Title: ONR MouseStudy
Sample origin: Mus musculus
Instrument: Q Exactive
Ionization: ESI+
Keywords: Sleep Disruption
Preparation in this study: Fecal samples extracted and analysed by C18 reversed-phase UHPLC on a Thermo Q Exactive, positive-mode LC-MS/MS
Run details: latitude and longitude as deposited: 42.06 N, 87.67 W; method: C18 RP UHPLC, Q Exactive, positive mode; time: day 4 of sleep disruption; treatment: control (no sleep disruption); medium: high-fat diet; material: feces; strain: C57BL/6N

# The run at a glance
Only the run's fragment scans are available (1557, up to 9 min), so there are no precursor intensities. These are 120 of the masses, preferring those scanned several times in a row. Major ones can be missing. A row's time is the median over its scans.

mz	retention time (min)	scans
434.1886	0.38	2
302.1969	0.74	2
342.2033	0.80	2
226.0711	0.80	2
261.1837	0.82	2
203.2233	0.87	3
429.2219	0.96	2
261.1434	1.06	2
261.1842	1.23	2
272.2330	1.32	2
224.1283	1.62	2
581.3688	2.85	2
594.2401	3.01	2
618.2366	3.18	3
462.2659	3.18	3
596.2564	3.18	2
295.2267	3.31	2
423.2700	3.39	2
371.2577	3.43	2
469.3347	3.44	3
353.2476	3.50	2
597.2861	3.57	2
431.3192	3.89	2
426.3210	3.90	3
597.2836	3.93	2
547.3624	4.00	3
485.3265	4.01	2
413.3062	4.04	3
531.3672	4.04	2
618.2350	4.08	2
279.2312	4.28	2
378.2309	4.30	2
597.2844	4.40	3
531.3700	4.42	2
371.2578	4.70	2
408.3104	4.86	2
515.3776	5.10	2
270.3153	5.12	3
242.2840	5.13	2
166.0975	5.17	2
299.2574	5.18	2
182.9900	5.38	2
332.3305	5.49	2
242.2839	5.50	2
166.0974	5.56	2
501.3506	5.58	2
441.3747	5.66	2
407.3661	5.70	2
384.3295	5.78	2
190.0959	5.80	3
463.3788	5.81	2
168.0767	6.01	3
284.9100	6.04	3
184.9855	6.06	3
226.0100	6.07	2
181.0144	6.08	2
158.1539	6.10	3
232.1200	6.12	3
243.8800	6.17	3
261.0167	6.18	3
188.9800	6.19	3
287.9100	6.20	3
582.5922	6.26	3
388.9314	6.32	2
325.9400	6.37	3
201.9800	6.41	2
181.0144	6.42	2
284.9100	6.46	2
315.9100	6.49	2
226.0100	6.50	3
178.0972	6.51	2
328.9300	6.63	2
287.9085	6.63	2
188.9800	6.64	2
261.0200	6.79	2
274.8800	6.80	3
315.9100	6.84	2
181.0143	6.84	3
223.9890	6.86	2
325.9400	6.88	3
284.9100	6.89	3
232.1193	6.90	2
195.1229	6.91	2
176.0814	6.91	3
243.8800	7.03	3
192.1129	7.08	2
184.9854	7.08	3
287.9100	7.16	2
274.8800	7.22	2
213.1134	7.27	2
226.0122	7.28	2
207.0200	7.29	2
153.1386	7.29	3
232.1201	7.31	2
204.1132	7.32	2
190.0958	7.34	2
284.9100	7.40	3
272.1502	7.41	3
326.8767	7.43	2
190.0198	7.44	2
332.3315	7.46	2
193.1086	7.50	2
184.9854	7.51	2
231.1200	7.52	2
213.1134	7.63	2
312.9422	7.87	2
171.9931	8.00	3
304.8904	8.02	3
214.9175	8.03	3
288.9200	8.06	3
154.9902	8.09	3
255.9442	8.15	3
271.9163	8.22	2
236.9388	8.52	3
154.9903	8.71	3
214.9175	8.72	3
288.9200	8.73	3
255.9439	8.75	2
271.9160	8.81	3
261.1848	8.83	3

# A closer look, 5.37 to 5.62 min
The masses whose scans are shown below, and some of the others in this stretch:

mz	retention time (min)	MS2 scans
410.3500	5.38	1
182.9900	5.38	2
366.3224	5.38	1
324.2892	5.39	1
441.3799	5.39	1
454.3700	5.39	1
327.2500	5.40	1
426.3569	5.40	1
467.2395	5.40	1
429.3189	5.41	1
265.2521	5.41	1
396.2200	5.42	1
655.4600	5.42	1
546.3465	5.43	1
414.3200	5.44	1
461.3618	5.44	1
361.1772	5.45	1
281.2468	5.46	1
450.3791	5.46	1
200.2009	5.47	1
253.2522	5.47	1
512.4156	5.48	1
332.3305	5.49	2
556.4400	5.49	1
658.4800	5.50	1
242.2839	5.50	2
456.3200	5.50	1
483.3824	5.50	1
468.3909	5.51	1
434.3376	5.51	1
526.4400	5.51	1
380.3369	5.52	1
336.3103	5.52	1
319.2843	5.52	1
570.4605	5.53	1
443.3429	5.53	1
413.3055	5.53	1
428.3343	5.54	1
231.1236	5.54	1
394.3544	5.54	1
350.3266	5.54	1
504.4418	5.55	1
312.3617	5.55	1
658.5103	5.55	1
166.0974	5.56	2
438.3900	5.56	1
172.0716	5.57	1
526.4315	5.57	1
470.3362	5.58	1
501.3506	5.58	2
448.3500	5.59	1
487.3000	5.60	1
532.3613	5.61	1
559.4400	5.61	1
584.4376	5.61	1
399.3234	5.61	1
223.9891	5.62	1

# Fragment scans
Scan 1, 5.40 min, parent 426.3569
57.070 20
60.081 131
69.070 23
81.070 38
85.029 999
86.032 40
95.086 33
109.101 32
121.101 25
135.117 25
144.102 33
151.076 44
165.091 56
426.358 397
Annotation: The ion is C25H48NO4+. Likely class: Fatty Acyls.
Peak assignments: 60.081 C3H10N+ | 85.029 C4H5O2+ | 151.076 C9H11O2+ | 165.091 C10H13O2+ | 426.358 C25H48NO4+ precursor

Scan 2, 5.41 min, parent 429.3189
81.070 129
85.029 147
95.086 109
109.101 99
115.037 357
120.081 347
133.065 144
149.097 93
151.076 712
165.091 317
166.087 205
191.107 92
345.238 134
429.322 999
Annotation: Small ions: 120.081 C8H10N+, 109.101 C8H13+, 95.086 C7H11+, 85.029 C4H5O2+, 81.070 C6H9+.

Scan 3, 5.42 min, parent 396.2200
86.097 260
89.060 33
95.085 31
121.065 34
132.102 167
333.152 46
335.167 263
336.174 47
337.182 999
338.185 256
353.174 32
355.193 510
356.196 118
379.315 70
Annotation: Candidate ion formulas, none certain: C21H34NO4S+, score 0.60; C24H30NO4+, score 0.39. The first would be C21H33NO4S as [M+H]+. Under C21H34NO4S+: fragment formulas: 355.193 C19H31O4S+, 337.182 C19H29O3S+, 335.167 C19H27O3S+, 333.152 C19H25O3S+, 132.102 C6H14NO2+, 86.097 C5H12N+.

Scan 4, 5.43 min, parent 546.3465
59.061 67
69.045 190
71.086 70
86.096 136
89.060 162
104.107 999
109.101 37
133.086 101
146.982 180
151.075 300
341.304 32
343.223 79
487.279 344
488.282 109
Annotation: A weak lead: LPC 18:0, C26H54NO7P, [M+Na]+.
Peak assignments: 71.086 C5H11+ | 86.096 C5H12N+ | 104.107 C5H14NO+ | 146.982 C2H5NaO4P+ | 151.075 C9H11O2+ | 343.223 C15H36O6P+ | 487.279 C23H45NaO7P+ loss of C3H9N

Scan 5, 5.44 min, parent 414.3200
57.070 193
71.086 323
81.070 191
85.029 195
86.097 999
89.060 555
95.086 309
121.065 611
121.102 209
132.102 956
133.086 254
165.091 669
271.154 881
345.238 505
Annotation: Ion C23H44NO5+, likely [M+H]+ of C23H43NO5; structure open.
Peak assignments: 57.070 C4H9+ | 71.086 C5H11+ | 81.070 C6H9+ | 85.029 C4H5O2+ | 86.097 C5H12N+ | 95.086 C7H11+ | 121.065 C8H9O+ | 121.102 C9H13+ | 132.102 C6H14NO2+ | 165.091 C10H13O2+ | 271.154 C14H23O5+
Possible structures for C23H43NO5 [M+H]+ (probability): CC(C)CC(NC(=O)CCCCCCCCCCCCCCCC(=O)O)C(=O)O (in silico), p=20% | other, p=80%

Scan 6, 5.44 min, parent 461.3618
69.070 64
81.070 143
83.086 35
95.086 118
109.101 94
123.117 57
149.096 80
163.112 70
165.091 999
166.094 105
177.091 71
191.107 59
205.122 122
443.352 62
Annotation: [M+H]+ of C29H48O4; a weak lead is 13'-carboxy-alpha-tocopherol, Cc1c(C)c2c(c(C)c1O)CCC(C)(CCCC(C)CCCC(C)CCCC(C)C(=O)O)O2 or something close to it. Likely class: Prenol lipids.
Peak assignments: 69.070 C5H9+ | 81.070 C6H9+ | 95.086 C7H11+ | 109.101 C8H13+ | 123.117 C9H15+ | 149.096 C10H13O+ | 163.112 C11H15O+ | 165.091 C10H13O2+ | 177.091 C11H13O2+ | 191.107 C12H15O2+ | 205.122 C13H17O2+ | 443.352 C29H47O3+ loss of H2O

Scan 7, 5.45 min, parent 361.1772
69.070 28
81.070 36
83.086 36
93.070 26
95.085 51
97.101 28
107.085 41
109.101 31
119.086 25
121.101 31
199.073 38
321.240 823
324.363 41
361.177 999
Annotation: Ion formula probably C19H30KO4+. Another ion of the same compound would help confirm this.

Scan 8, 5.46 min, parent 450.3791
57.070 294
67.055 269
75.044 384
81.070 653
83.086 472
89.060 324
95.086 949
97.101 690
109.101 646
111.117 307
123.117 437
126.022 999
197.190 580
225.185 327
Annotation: Ion C24H52NO6+, likely [M+NH4]+ of C24H48O6; structure open.
Peak assignments: 57.070 C4H9+ | 67.055 C5H7+ | 75.044 C3H7O2+ | 81.070 C6H9+ | 83.086 C6H11+ | 95.086 C7H11+ | 97.101 C7H13+ | 109.101 C8H13+ | 111.117 C8H15+ | 123.117 C9H15+ | 197.190 C13H25O+ | 225.185 C14H25O2+

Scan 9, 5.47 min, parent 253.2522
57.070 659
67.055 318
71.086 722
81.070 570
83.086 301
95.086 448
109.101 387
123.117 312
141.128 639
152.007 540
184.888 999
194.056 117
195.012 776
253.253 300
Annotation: The ion is C17H33O+. Likely class: Fatty Acyls. A better scan would help confirm this.
Peak assignments: 57.070 C4H9+ | 67.055 C5H7+ | 71.086 C5H11+ | 81.070 C6H9+ | 83.086 C6H11+ | 95.086 C7H11+ | 109.101 C8H13+ | 123.117 C9H15+ | 141.128 C9H17O+ | 253.253 C17H33O+ precursor

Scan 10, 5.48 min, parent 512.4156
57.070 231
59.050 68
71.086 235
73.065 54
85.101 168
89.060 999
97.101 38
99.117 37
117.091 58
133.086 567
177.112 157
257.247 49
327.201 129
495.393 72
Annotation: [M+NH4]+ of C26H54O8; a weak lead is Dodecylheptaglycol, CCCCCCCCCCCCOCCOCCOCCOCCOCCOCCOCCO or something close to it. Likely class: Organooxygen compounds.
Peak assignments: 57.070 C4H9+ | 59.050 C3H7O+ | 71.086 C5H11+ | 73.065 C4H9O+ | 85.101 C6H13+ | 89.060 C4H9O2+ | 117.091 C6H13O2+ | 133.086 C6H13O3+ | 177.112 C8H17O4+ | 257.247 C16H33O2+ | 327.201 C14H31O8+ | 495.393 C26H55O8+ loss of NH3

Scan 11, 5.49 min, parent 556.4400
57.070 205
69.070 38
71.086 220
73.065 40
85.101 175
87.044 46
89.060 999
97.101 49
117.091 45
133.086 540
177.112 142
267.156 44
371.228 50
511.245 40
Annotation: [M+NH4]+ of C28H58O9; probably Octaethylene glycol monododecyl ether, CCCCCCCCCCCCOCCOCCOCCOCCOCCOCCOCCOCCO or a near isomer. Likely class: Organooxygen compounds.
Peak assignments: 57.070 C4H9+ | 71.086 C5H11+ | 73.065 C4H9O+ | 85.101 C6H13+ | 87.044 C4H7O2+ | 89.060 C4H9O2+ | 97.101 C7H13+ | 117.091 C6H13O2+ | 133.086 C6H13O3+ | 177.112 C8H17O4+ | 371.228 C16H35O9+

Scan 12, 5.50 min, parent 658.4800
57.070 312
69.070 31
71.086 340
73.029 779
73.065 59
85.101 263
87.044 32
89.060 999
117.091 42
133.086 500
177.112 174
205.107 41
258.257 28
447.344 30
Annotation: Ion formula probably C32H68NO12+.
Peak assignments: 57.070 C4H9+ | 71.086 C5H11+ | 73.029 C3H5O2+ | 73.065 C4H9O+ | 85.101 C6H13+ | 89.060 C4H9O2+ | 117.091 C6H13O2+ | 133.086 C6H13O3+ | 177.112 C8H17O4+ | 205.107 C9H17O5+
Possible structures for C32H64O12 [M+NH4]+ (probability): CCCCCCCCCCOCCOCCOCCOCCOCCOCCOCCOCCOCCOCCC(=O)OC, p=5% | CCCCCCCCCCOCCOCCOCCOCCOCCOCCOCCOCCOCCOCCOC(C)=O, p=5% | other, p=90%

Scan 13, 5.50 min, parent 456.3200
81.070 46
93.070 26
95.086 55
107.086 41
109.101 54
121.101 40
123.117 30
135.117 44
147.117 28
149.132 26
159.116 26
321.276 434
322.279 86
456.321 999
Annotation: Small ions: 149.132 C11H17+, 147.117 C11H15+, 135.117 C10H15+, 123.117 C9H15+, 121.101 C9H13+, 109.101 C8H13+, 107.086 C8H11+, 95.086 C7H11+, 93.070 C7H9+, 81.070 C6H9+.

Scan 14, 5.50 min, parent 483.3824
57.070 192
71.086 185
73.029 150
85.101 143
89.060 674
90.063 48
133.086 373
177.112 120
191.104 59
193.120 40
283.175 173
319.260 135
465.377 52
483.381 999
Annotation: Ion C30H52NaO3+, likely [M+Na]+ of C30H52O3; structure open. A better scan would help confirm this.
Peak assignments: 57.070 C4H9+ | 71.086 C5H11+ | 73.029 C3H5O2+ | 85.101 C6H13+ | 191.104 C10H16NaO2+ | 193.120 C10H18NaO2+ | 319.260 C19H36NaO2+ | 483.381 C30H52NaO3+ precursor

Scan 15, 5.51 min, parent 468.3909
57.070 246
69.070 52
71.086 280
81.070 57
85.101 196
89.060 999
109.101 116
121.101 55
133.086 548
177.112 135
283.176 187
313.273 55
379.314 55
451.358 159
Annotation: [M+NH4]+ of C24H50O7; a weak lead is Hexaethylene glycol monododecyl ether, CCCCCCCCCCCCOCCOCCOCCOCCOCCOCCO or something close to it. Likely class: Organooxygen compounds.
Peak assignments: 57.070 C4H9+ | 69.070 C5H9+ | 71.086 C5H11+ | 81.070 C6H9+ | 85.101 C6H13+ | 109.101 C8H13+ | 121.101 C9H13+ | 283.176 C12H27O7+

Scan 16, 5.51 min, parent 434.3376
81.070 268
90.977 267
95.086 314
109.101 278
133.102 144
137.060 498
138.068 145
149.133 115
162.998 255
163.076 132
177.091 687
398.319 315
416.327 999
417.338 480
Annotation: Formula only (level 4): C25H43N3O3, [M+H]+.
Peak assignments: 81.070 C6H9+ | 95.086 C7H11+ | 109.101 C8H13+ | 133.102 C10H13+ | 137.060 C8H9O2+ | 149.133 C11H17+ | 163.076 C10H11O2+ | 177.091 C11H13O2+ | 398.319 C25H40N3O+ loss of 2 H2O | 416.327 C25H42N3O2+ loss of H2O

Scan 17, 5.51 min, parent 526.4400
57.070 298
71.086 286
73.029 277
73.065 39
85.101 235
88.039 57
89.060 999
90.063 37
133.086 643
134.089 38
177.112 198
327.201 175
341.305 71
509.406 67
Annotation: Small ions: 89.060 C4H9O2+, 88.039 C3H6NO2+, 85.101 C6H13+, 73.029 C3H5O2+, 71.086 C5H11+, 57.070 C4H9+.

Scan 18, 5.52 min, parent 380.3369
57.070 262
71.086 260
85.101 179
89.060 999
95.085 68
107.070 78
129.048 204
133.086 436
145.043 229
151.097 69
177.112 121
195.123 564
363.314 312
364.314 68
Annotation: [M+NH4]+ of C20H42O5; probably 3,6,9,12-Tetraoxatetracosan-1-ol, CCCCCCCCCCCCOCCOCCOCCOCCO or a near isomer. Likely class: Organooxygen compounds. A better scan would help confirm this.
Peak assignments: 57.070 C4H9+ | 71.086 C5H11+ | 85.101 C6H13+ | 95.085 C7H11+ | 107.070 C4H11O3+ | 151.097 C6H15O4+ | 195.123 C8H19O5+

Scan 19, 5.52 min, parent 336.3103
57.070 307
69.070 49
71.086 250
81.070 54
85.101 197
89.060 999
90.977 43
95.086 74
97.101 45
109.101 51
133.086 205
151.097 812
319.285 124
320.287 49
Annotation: [M+NH4]+ of C18H38O4; probably Triethylene Glycol Monododecyl Ether, CCCCCCCCCCCCOCCOCCOCCO or a near isomer. Likely class: Organooxygen compounds.
Peak assignments: 57.070 C4H9+ | 69.070 C5H9+ | 71.086 C5H11+ | 81.070 C6H9+ | 85.101 C6H13+ | 95.086 C7H11+ | 97.101 C7H13+ | 109.101 C8H13+ | 151.097 C6H15O4+ | 319.285 C18H39O4+ loss of NH3

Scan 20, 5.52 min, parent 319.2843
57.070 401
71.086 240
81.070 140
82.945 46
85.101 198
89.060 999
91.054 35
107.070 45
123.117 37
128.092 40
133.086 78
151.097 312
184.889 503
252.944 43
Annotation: Comes out with scan 19, and the two masses fit one molecule, C18H38O4, as [M+NH4]+ there and [M+H]+ here. [M+H]+ of C18H38O4; probably Triethylene Glycol Monododecyl Ether, CCCCCCCCCCCCOCCOCCOCCO or a near isomer. Likely class: Organooxygen compounds.
Peak assignments: 57.070 C4H9+ | 71.086 C5H11+ | 81.070 C6H9+ | 85.101 C6H13+ | 107.070 C4H11O3+ | 151.097 C6H15O4+

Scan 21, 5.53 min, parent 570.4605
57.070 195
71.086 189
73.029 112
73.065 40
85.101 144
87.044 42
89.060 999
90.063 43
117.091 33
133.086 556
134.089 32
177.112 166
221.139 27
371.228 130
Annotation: [M+NH4]+ of C29H60O9; a weak lead is CCCCCCCCCCCCCOCCOCCOCCOCCOCCOCCOCCOCCO or something close to it. Likely class: Organooxygen compounds.
Peak assignments: 57.070 C4H9+ | 71.086 C5H11+ | 73.029 C3H5O2+ | 73.065 C4H9O+ | 85.101 C6H13+ | 87.044 C4H7O2+ | 89.060 C4H9O2+ | 133.086 C6H13O3+ | 177.112 C8H17O4+ | 371.228 C16H35O9+

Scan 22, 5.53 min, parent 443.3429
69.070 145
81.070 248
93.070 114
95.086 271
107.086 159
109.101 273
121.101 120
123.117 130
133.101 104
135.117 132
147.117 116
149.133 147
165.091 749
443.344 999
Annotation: Small ions: 149.133 C11H17+, 147.117 C11H15+, 135.117 C10H15+, 133.101 C10H13+, 123.117 C9H15+, 121.101 C9H13+, 109.101 C8H13+, 107.086 C8H11+, 95.086 C7H11+, 93.070 C7H9+, 81.070 C6H9+, 69.070 C5H9+.

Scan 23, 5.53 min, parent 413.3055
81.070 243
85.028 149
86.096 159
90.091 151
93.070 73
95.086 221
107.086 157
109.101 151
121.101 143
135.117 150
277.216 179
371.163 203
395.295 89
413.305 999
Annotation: Precursor loses H2O to 395.295. Small ions: 135.117 C10H15+, 121.101 C9H13+, 109.101 C8H13+, 107.086 C8H11+, 95.086 C7H11+, 93.070 C7H9+, 90.091 C4H12NO+, 86.096 C5H12N+, 85.028 C4H5O2+, 81.070 C6H9+.

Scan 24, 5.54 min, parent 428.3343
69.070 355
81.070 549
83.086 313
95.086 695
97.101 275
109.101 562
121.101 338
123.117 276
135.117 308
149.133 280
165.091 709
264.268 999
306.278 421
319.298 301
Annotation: The ion is C24H46NO5+. A better scan would help confirm this.
Peak assignments: 69.070 C5H9+ | 81.070 C6H9+ | 83.086 C6H11+ | 95.086 C7H11+ | 97.101 C7H13+ | 109.101 C8H13+ | 121.101 C9H13+ | 123.117 C9H15+ | 135.117 C10H15+ | 149.133 C11H17+ | 165.091 C10H13O2+ | 264.268 C18H34N+ | 306.278 C20H36NO+ | 319.298 C22H39O+

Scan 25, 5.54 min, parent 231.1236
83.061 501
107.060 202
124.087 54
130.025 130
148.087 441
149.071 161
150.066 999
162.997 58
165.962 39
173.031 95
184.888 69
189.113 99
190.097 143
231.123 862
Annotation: Ion C12H15N4O+, likely [M+H]+ of C12H14N4O; structure open. A better scan would help confirm this.
Peak assignments: 83.061 C4H7N2+ | 107.060 C6H7N2+ | 124.087 C6H10N3+ | 148.087 C8H10N3+ loss of C4H5NO | 149.071 C8H9N2O+ loss of C4H6N2 | 150.066 C7H8N3O+ loss of C5H7N | 189.113 C10H13N4+ loss of C2H2O | 190.097 C10H12N3O+ loss of C2H3N | 231.123 C12H15N4O+ precursor

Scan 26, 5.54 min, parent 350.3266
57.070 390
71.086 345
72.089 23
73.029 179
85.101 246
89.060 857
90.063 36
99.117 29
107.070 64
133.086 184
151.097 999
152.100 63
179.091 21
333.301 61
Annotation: [M+NH4]+ of C19H40O4; a weak lead is 2-[2-(2-tridecoxyethoxy)ethoxy]ethanol, CCCCCCCCCCCCCOCCOCCOCCO or something close to it. Likely class: Organooxygen compounds.
Peak assignments: 57.070 C4H9+ | 71.086 C5H11+ | 73.029 C3H5O2+ | 85.101 C6H13+ | 107.070 C4H11O3+ | 151.097 C6H15O4+ | 333.301 C19H41O4+ loss of NH3

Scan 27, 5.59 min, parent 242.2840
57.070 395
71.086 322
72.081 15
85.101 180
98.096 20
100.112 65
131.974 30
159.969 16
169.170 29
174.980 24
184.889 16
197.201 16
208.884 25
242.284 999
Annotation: The ion is C16H36N+. Likely class: Organonitrogen compounds.
Peak assignments: 57.070 C4H9+ | 71.086 C5H11+ | 85.101 C6H13+ | 100.112 C6H14N+ | 242.284 C16H36N+ precursor

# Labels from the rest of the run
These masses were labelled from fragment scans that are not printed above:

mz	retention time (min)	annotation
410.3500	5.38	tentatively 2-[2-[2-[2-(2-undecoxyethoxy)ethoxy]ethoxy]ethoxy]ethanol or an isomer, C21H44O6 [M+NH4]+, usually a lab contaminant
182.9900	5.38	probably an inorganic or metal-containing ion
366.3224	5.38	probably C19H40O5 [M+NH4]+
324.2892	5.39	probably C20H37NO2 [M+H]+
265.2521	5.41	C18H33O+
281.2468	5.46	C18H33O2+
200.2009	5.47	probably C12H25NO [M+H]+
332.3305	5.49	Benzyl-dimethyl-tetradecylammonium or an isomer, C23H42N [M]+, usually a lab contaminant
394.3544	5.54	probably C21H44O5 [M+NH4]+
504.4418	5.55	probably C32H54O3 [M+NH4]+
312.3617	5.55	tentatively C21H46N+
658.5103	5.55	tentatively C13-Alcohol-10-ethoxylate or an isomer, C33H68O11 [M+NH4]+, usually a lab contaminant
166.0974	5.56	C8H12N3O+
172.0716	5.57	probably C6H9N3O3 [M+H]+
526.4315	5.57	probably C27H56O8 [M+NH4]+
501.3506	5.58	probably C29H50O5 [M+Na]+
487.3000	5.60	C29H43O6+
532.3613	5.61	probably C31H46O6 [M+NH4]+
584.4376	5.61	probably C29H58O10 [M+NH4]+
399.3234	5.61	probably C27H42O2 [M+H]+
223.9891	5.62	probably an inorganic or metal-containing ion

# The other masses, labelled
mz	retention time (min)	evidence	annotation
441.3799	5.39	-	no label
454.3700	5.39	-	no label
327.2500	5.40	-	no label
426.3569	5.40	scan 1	C25H48NO4+
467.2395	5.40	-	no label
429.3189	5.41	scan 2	no label
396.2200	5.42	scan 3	no label
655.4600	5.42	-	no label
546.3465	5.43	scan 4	tentatively LPC 18:0, C26H54NO7P [M+Na]+
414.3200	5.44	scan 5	probably C23H43NO5 [M+H]+
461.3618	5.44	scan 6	tentatively 13'-carboxy-alpha-tocopherol or an isomer, C29H48O4 [M+H]+
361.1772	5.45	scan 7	tentatively C19H30KO4+
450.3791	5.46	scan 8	probably C24H48O6 [M+NH4]+
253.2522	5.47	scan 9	probably C17H33O+
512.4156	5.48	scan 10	tentatively Dodecylheptaglycol or an isomer, C26H54O8 [M+NH4]+, usually a lab contaminant
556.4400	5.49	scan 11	likely Octaethylene glycol monododecyl ether or an isomer, C28H58O9 [M+NH4]+, usually a lab contaminant
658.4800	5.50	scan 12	tentatively C32H68NO12+
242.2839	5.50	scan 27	C16H36N+
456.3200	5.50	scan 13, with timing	probably [M+Na]+ of the molecule that gives 434.3376 (C25H43N3O3)
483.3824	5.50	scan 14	probably C30H52O3 [M+Na]+
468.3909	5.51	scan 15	tentatively Hexaethylene glycol monododecyl ether or an isomer, C24H50O7 [M+NH4]+, usually a lab contaminant
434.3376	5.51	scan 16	probably C25H43N3O3 [M+H]+
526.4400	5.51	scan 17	no label
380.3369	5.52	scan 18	likely 3,6,9,12-Tetraoxatetracosan-1-ol or an isomer, C20H42O5 [M+NH4]+, usually a lab contaminant
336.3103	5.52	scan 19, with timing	probably [M+NH4]+ of the molecule that gives 319.2843 (likely Triethylene Glycol Monododecyl Ether or an isomer), usually a lab contaminant
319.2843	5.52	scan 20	likely Triethylene Glycol Monododecyl Ether or an isomer, C18H38O4 [M+H]+, usually a lab contaminant
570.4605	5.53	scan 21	tentatively CCCCCCCCCCCCCOCCOCCOCCOCCOCCOCCOCCOCCO or an isomer, C29H60O9 [M+NH4]+, usually a lab contaminant
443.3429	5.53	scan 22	no label
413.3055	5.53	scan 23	no label
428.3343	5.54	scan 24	probably C24H46NO5+
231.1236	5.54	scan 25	probably C12H14N4O [M+H]+
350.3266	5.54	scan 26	tentatively 2-[2-(2-tridecoxyethoxy)ethoxy]ethanol or an isomer, C19H40O4 [M+NH4]+, usually a lab contaminant
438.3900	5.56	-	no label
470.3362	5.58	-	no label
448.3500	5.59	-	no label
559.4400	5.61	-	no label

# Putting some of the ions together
- At 5.51 min, 2 masses probably come from one molecule, C25H43N3O3: 434.3376 [M+H]+ and 456.3200 [M+Na]+.
- At 5.52 min, 2 masses probably come from one molecule, likely Triethylene Glycol Monododecyl Ether or an isomer (C18H38O4), usually a lab contaminant: 319.2843 [M+H]+ and 336.3103 [M+NH4]+.